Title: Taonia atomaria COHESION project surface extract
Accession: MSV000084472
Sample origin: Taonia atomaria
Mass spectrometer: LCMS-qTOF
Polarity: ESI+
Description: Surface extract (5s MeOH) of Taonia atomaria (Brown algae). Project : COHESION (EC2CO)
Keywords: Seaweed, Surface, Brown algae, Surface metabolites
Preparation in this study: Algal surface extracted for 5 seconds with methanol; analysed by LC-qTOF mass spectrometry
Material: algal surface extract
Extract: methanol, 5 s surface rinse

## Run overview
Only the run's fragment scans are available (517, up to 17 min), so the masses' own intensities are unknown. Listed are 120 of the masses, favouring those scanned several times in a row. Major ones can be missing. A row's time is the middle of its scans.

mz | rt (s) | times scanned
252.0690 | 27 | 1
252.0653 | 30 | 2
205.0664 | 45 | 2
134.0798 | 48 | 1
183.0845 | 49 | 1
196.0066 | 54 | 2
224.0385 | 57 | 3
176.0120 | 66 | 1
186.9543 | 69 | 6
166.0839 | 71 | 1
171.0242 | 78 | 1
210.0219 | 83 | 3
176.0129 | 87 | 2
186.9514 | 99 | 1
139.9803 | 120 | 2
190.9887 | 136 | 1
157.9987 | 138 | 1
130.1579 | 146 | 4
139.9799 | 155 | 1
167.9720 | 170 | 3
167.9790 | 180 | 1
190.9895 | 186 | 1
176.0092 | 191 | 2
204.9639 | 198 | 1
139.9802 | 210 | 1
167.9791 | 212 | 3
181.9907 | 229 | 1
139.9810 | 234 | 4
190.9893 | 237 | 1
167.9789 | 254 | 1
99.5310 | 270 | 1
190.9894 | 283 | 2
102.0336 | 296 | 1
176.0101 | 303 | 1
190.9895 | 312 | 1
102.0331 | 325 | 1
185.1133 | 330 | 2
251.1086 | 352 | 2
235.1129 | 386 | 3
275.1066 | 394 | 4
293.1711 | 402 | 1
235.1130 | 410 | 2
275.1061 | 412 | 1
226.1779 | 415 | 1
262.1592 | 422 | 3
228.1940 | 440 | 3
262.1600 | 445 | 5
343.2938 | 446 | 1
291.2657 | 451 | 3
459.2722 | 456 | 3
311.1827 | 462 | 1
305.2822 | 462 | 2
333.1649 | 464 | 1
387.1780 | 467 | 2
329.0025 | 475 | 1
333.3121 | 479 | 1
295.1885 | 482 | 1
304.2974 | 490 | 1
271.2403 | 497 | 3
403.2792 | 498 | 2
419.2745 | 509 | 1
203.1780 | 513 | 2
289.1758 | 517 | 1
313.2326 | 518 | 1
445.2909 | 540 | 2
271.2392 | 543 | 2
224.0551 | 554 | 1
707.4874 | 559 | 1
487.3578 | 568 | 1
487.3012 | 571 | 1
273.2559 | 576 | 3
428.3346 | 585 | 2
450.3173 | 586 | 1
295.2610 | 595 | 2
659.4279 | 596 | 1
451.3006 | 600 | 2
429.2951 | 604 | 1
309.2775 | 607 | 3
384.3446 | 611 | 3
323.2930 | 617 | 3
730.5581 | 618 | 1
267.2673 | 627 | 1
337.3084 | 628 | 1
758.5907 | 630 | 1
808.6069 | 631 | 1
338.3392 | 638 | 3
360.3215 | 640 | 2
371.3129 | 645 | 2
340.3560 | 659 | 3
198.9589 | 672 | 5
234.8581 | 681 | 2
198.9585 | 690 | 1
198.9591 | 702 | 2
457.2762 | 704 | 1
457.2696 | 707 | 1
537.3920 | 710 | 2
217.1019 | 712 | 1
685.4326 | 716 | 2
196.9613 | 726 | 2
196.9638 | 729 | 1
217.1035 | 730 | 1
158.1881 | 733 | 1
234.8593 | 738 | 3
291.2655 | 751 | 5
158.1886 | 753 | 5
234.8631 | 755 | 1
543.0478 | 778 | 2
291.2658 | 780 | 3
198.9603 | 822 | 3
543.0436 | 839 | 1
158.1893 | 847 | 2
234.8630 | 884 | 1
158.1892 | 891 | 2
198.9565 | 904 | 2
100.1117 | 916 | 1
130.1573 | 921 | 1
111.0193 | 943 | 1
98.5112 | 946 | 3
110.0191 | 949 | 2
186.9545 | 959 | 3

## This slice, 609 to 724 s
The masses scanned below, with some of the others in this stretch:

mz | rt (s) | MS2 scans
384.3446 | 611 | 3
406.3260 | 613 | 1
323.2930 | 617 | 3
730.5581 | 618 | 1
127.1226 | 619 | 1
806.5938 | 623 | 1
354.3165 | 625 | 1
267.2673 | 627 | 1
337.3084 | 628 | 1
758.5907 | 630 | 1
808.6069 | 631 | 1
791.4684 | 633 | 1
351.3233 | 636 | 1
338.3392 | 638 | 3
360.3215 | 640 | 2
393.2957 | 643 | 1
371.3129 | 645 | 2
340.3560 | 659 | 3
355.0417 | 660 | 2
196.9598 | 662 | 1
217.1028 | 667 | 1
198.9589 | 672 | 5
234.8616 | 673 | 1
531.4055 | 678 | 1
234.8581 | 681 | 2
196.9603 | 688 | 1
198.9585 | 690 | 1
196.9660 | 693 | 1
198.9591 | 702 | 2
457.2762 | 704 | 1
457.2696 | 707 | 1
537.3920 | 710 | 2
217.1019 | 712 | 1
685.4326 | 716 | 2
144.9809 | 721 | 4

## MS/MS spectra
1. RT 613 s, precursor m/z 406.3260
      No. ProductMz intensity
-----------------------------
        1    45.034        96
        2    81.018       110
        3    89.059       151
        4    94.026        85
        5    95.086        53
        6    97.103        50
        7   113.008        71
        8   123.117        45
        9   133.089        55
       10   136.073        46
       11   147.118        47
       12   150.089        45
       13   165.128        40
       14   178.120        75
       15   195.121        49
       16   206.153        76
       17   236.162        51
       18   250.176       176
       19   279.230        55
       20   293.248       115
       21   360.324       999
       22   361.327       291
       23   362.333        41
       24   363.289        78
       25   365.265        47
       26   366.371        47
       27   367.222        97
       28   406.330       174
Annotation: Likely formula C25H43NO3 ([M+H]+, ion C25H44NO3+). A better scan would help confirm this.
Peak formulas, by exact mass: 406.330 = C25H44NO3+ precursor; 363.289 = C23H39O3+ loss of C2H5N; 360.324 = C24H42NO+ loss of CH2O2; 293.248 = C19H33O2+ loss of C6H11NO; 206.153 = C13H20NO+; 165.128 = C11H17O+; 123.117 = C9H15+; 95.086 = C7H11+; 45.034 = C2H5O+

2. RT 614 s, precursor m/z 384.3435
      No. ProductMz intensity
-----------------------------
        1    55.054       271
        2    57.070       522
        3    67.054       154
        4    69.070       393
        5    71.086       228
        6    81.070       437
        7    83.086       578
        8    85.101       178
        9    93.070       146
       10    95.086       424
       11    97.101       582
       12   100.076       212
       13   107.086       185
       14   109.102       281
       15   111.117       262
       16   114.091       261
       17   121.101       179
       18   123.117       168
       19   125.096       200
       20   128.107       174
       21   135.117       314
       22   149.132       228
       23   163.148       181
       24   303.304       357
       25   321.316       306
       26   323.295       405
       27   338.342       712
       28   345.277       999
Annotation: Likely formula C23H45NO3 ([M+H]+, ion C23H46NO3+).
Chance of each structure for C23H45NO3 [M+H]+: 23-amino-23-oxotricosanoic acid, NC(=O)CCCCCCCCCCCCCCCCCCCCCC(=O)O (0.14); something else (0.86)
Peak formulas, by exact mass: 338.342 = C22H44NO+ loss of CH2O2; 323.295 = C21H39O2+ loss of C2H7NO; 321.316 = C22H41O+ loss of CH5NO2; 303.304 = C22H39+; 163.148 = C12H19+; 149.132 = C11H17+; 135.117 = C10H15+; 128.107 = C7H14NO+; 125.096 = C8H13O+; 123.117 = C9H15+; 121.101 = C9H13+; 114.091 = C6H12NO+; 111.117 = C8H15+; 109.102 = C8H13+; 107.086 = C8H11+; 100.076 = C5H10NO+; 97.101 = C7H13+; 95.086 = C7H11+; 93.070 = C7H9+; 85.101 = C6H13+; 83.086 = C6H11+; 81.070 = C6H9+; 71.086 = C5H11+; 69.070 = C5H9+; 67.054 = C5H7+; 57.070 = C4H9+; 55.054 = C4H7+

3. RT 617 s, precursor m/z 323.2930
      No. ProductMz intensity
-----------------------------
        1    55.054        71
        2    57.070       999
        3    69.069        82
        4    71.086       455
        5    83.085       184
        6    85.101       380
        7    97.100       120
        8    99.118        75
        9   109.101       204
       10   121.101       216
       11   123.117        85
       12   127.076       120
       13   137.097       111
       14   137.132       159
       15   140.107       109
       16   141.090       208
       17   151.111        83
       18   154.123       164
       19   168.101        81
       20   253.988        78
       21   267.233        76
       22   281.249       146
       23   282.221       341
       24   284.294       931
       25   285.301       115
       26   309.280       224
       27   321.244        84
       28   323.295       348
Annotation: Best ion formula, uncertain: C21H39O2+. Possibly formed in the source.
Peak formulas, by exact mass: 323.295 = C21H39O2+ precursor; 309.280 = C20H37O2+ loss of CH2; 281.249 = C18H33O2+ loss of C3H6; 267.233 = C17H31O2+ loss of C4H8; 151.111 = C10H15O+ loss of C11H24O; 141.090 = C8H13O2+ loss of C13H26; 137.132 = C10H17+ loss of C11H22O2; 127.076 = C7H11O2+ loss of C14H28; 123.117 = C9H15+; 121.101 = C9H13+; 109.101 = C8H13+; 97.100 = C7H13+; 85.101 = C6H13+; 83.085 = C6H11+; 71.086 = C5H11+; 57.070 = C4H9+; 55.054 = C4H7+

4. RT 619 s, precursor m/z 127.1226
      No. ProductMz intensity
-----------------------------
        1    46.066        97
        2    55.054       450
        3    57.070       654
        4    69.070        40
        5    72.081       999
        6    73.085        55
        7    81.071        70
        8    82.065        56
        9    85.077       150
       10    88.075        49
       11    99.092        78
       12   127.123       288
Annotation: Likely formula C7H14N2 ([M+H]+, ion C7H15N2+).
Peak formulas, by exact mass: 127.123 = C7H15N2+ precursor; 99.092 = C5H11N2+ loss of C2H4; 85.077 = C4H9N2+ loss of C3H6; 82.065 = C5H8N+ loss of C2H7N; 81.071 = C6H9+ loss of CH6N2; 72.081 = C4H10N+ loss of C3H5N; 69.070 = C5H9+ loss of C2H6N2; 57.070 = C4H9+ loss of C3H6N2; 55.054 = C4H7+ loss of C3H8N2; 46.066 = C2H8N+ loss of C5H7N

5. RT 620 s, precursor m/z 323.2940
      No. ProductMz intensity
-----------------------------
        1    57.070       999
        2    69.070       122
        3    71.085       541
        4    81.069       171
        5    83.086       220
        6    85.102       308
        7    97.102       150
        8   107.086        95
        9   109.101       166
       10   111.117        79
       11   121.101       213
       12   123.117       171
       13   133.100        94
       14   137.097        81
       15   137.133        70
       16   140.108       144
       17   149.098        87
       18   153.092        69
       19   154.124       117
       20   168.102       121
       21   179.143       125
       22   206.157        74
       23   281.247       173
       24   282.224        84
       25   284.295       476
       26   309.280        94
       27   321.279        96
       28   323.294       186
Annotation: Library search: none. No formula scored well. Small ions: 137.133 C10H17+, 137.097 C9H13O+, 123.117 C9H15+, 121.101 C9H13+, 111.117 C8H15+, 109.101 C8H13+, 107.086 C8H11+, 97.102 C7H13+, 85.102 C6H13+, 83.086 C6H11+, 81.069 C6H9+, 71.085 C5H11+, 69.070 C5H9+, 57.070 C4H9+.

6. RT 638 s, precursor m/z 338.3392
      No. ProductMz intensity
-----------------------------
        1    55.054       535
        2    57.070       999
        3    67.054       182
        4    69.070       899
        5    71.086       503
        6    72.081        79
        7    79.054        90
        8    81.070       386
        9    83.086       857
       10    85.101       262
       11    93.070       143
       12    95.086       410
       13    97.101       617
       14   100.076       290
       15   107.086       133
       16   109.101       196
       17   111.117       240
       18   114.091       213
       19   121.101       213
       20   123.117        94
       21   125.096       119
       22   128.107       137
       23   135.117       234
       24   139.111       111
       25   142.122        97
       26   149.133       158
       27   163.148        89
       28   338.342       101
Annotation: Likely formula C22H43NO ([M+H]+, ion C22H44NO+). Likely class: Fatty Acyls.
Peak formulas, by exact mass: 338.342 = C22H44NO+ precursor; 163.148 = C12H19+; 149.133 = C11H17+; 142.122 = C8H16NO+ loss of C14H28; 139.111 = C9H15O+ loss of C13H29N; 135.117 = C10H15+; 128.107 = C7H14NO+; 125.096 = C8H13O+; 123.117 = C9H15+; 121.101 = C9H13+; 114.091 = C6H12NO+; 111.117 = C8H15+; 109.101 = C8H13+; 107.086 = C8H11+; 100.076 = C5H10NO+; 97.101 = C7H13+; 95.086 = C7H11+; 93.070 = C7H9+; 85.101 = C6H13+; 83.086 = C6H11+; 81.070 = C6H9+; 79.054 = C6H7+; 72.081 = C4H10N+; 71.086 = C5H11+; 69.070 = C5H9+; 67.054 = C5H7+; 57.070 = C4H9+; 55.054 = C4H7+

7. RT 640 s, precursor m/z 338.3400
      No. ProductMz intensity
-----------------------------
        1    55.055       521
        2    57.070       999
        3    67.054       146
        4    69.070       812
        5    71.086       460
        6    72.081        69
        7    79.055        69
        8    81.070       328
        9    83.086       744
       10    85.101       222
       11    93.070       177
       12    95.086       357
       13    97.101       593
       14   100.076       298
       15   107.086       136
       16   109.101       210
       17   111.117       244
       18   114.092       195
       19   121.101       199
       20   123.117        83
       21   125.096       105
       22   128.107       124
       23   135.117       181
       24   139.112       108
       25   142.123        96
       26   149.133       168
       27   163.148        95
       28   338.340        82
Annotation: Likely formula C22H43NO ([M+H]+, ion C22H44NO+). Likely class: Fatty Acyls.
Peak formulas, by exact mass: 338.340 = C22H44NO+ precursor; 163.148 = C12H19+; 149.133 = C11H17+; 142.123 = C8H16NO+ loss of C14H28; 139.112 = C9H15O+ loss of C13H29N; 135.117 = C10H15+; 128.107 = C7H14NO+; 125.096 = C8H13O+; 123.117 = C9H15+; 121.101 = C9H13+; 114.092 = C6H12NO+; 111.117 = C8H15+; 109.101 = C8H13+; 107.086 = C8H11+; 100.076 = C5H10NO+; 97.101 = C7H13+; 95.086 = C7H11+; 93.070 = C7H9+; 85.101 = C6H13+; 83.086 = C6H11+; 81.070 = C6H9+; 79.055 = C6H7+; 72.081 = C4H10N+; 71.086 = C5H11+; 69.070 = C5H9+; 67.054 = C5H7+; 57.070 = C4H9+; 55.055 = C4H7+

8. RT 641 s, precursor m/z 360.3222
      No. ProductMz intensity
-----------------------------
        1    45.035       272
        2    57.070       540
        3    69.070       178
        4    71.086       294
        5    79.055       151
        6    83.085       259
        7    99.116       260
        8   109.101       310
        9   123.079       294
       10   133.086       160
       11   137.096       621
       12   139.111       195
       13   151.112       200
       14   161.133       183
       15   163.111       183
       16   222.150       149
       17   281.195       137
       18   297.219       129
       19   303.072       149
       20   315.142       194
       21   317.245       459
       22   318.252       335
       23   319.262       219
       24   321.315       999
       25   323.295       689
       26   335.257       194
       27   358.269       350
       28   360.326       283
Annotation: Appears at about the same time as scan 6, and together they fit one molecule, C22H43NO, as [M+H]+ there and [M+Na]+ here. The ion is then C22H43NNaO+.

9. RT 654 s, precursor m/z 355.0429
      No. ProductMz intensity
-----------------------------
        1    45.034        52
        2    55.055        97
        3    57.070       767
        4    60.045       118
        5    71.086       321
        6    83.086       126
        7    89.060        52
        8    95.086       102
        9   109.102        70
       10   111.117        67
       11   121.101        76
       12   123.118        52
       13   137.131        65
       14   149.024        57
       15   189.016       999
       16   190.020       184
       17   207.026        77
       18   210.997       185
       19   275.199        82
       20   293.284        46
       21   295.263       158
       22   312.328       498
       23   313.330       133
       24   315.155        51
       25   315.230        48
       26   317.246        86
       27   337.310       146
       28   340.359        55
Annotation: Best ion formula, uncertain: C16H12NaO8+.

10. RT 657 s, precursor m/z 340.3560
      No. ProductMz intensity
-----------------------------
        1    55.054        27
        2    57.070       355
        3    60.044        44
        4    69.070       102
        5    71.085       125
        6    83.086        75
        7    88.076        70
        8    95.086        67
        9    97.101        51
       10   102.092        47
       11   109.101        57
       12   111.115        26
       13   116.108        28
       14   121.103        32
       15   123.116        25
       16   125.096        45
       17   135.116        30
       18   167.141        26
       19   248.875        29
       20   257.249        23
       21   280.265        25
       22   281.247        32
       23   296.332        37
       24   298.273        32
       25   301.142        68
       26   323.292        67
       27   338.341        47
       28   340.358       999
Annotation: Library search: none. Ranked ion formulas (unconfirmed): C22H46NO+ 0.62. Top candidate: [M+H]+ of C22H45NO. Under C22H46NO+: assigned ions: 296.332 C20H42N+, 135.116 C10H15+, 125.096 C8H13O+, 123.116 C9H15+, 116.108 C6H14NO+, 109.101 C8H13+, 102.092 C5H12NO+, 97.101 C7H13+, 95.086 C7H11+, 88.076 C4H10NO+, 83.086 C6H11+, 71.085 C5H11+, 69.070 C5H9+, 60.044 C2H6NO+, 57.070 C4H9+, 55.054 C4H7+.

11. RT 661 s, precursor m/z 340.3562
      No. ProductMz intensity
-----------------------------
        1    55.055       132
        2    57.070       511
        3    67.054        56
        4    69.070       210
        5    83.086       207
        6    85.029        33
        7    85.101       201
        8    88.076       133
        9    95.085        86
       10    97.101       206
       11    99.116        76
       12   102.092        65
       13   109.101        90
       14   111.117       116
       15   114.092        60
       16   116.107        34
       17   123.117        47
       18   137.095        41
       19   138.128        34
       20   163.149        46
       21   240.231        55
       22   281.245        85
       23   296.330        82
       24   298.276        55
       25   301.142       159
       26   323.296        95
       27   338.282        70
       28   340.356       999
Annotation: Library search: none. Ranked ion formulas (unconfirmed): C22H46NO+ 0.58. Top candidate: [M+H]+ of C22H45NO. Under C22H46NO+: assigned product ions: 296.330 C20H42N+, 163.149 C12H19+, 138.128 C9H16N+, 123.117 C9H15+, 116.107 C6H14NO+, 114.092 C6H12NO+, 111.117 C8H15+, 109.101 C8H13+, 102.092 C5H12NO+, 97.101 C7H13+, 95.085 C7H11+, 88.076 C4H10NO+, 85.101 C6H13+, 83.086 C6H11+, 69.070 C5H9+, 67.054 C5H7+, 57.070 C4H9+, 55.055 C4H7+.

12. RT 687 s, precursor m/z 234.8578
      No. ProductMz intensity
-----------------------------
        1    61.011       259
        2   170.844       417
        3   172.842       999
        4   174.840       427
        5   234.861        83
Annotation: Likely inorganic or metal-containing ion.

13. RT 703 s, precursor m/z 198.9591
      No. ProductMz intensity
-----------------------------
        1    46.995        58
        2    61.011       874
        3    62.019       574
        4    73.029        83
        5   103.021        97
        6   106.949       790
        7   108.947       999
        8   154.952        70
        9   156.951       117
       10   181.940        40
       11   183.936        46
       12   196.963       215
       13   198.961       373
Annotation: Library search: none. No formula scored well. Neutral losses: C2H2O to 156.951.

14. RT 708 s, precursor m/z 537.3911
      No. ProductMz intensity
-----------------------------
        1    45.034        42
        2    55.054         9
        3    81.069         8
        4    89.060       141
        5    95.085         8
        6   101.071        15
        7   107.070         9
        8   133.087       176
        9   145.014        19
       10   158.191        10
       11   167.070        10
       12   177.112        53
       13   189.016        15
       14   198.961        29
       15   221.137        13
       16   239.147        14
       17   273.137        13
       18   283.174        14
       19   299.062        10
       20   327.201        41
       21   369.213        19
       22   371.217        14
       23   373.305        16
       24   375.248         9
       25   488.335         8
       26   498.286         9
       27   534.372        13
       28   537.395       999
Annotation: Best ion formula, uncertain: C35H53O4+.
Peak formulas, by exact mass: 537.395 = C35H53O4+ precursor; 167.070 = C9H11O3+; 107.070 = C4H11O3+; 95.085 = C7H11+; 81.069 = C6H9+; 55.054 = C4H7+; 45.034 = C2H5O+

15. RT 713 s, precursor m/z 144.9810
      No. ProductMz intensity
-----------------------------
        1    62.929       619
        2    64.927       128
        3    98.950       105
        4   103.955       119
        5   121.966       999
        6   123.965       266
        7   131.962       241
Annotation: Likely inorganic or metal-containing ion.

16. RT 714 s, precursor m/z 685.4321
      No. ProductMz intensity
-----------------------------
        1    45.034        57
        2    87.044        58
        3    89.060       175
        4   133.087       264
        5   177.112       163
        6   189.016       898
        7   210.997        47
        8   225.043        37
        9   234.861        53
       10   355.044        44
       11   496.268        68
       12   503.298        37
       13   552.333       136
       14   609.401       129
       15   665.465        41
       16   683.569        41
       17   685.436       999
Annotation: Best ion formula, uncertain: C42H63NaO4P+. Another ion of the same compound would help confirm this.

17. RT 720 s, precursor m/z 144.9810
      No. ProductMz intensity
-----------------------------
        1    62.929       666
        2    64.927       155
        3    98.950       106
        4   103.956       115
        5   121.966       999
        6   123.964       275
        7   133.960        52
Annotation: Likely inorganic or metal-containing ion.

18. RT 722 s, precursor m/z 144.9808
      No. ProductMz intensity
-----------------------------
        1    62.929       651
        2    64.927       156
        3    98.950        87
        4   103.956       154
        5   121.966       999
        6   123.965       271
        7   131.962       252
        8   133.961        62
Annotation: Likely inorganic or metal-containing ion.

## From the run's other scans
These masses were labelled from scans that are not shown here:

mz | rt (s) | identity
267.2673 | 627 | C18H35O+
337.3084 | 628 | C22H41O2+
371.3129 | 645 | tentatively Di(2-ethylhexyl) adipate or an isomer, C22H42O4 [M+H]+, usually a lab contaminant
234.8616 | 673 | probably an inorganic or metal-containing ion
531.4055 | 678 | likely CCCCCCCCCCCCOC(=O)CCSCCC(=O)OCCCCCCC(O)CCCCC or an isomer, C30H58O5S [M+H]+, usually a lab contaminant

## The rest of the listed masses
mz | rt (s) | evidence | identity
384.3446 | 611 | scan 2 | probably C23H45NO3 [M+H]+
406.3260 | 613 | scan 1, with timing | probably C25H43NO3 [M+H]+, though it may just be [M+Na]+ of the molecule that gives 384.3446 (C23H45NO3)
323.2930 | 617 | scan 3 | tentatively C21H39O2+
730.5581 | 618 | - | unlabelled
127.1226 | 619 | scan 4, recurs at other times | probably C7H14N2 [M+H]+ (perhaps background, or a peak's tail)
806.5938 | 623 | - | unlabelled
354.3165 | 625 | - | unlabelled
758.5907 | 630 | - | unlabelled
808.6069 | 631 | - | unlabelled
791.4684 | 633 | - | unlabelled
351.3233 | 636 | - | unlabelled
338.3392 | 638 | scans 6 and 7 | probably C22H43NO [M+H]+
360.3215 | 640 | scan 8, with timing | probably [M+Na]+ of the molecule that gives 338.3392 (C22H43NO)
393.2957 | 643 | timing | probably [M+Na]+ of the molecule that gives 371.3129 (tentatively Di(2-ethylhexyl) adipate or an isomer), usually a lab contaminant
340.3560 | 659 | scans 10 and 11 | unlabelled
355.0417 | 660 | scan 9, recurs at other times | tentatively C16H12NaO8+ (perhaps background, or a peak's tail)
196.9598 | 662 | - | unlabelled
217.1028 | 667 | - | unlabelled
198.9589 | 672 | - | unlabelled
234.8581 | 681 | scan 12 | probably an inorganic or metal-containing ion
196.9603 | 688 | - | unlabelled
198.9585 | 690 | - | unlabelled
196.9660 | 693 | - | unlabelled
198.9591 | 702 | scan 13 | unlabelled
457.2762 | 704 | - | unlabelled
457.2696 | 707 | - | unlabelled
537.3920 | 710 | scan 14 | tentatively C35H53O4+
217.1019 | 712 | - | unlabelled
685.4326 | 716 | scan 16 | tentatively C42H63NaO4P+
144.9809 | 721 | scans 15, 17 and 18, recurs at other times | probably an inorganic or metal-containing ion (perhaps background, or a peak's tail)

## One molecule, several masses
- At 638 s, 2 masses probably come from one molecule, C22H43NO: 338.3392 [M+H]+ and 360.3215 [M+Na]+.
- At 645 s, 2 masses probably come from one molecule, tentatively Di(2-ethylhexyl) adipate or an isomer (C22H42O4), usually a lab contaminant: 371.3129 [M+H]+ and 393.2957 [M+Na]+.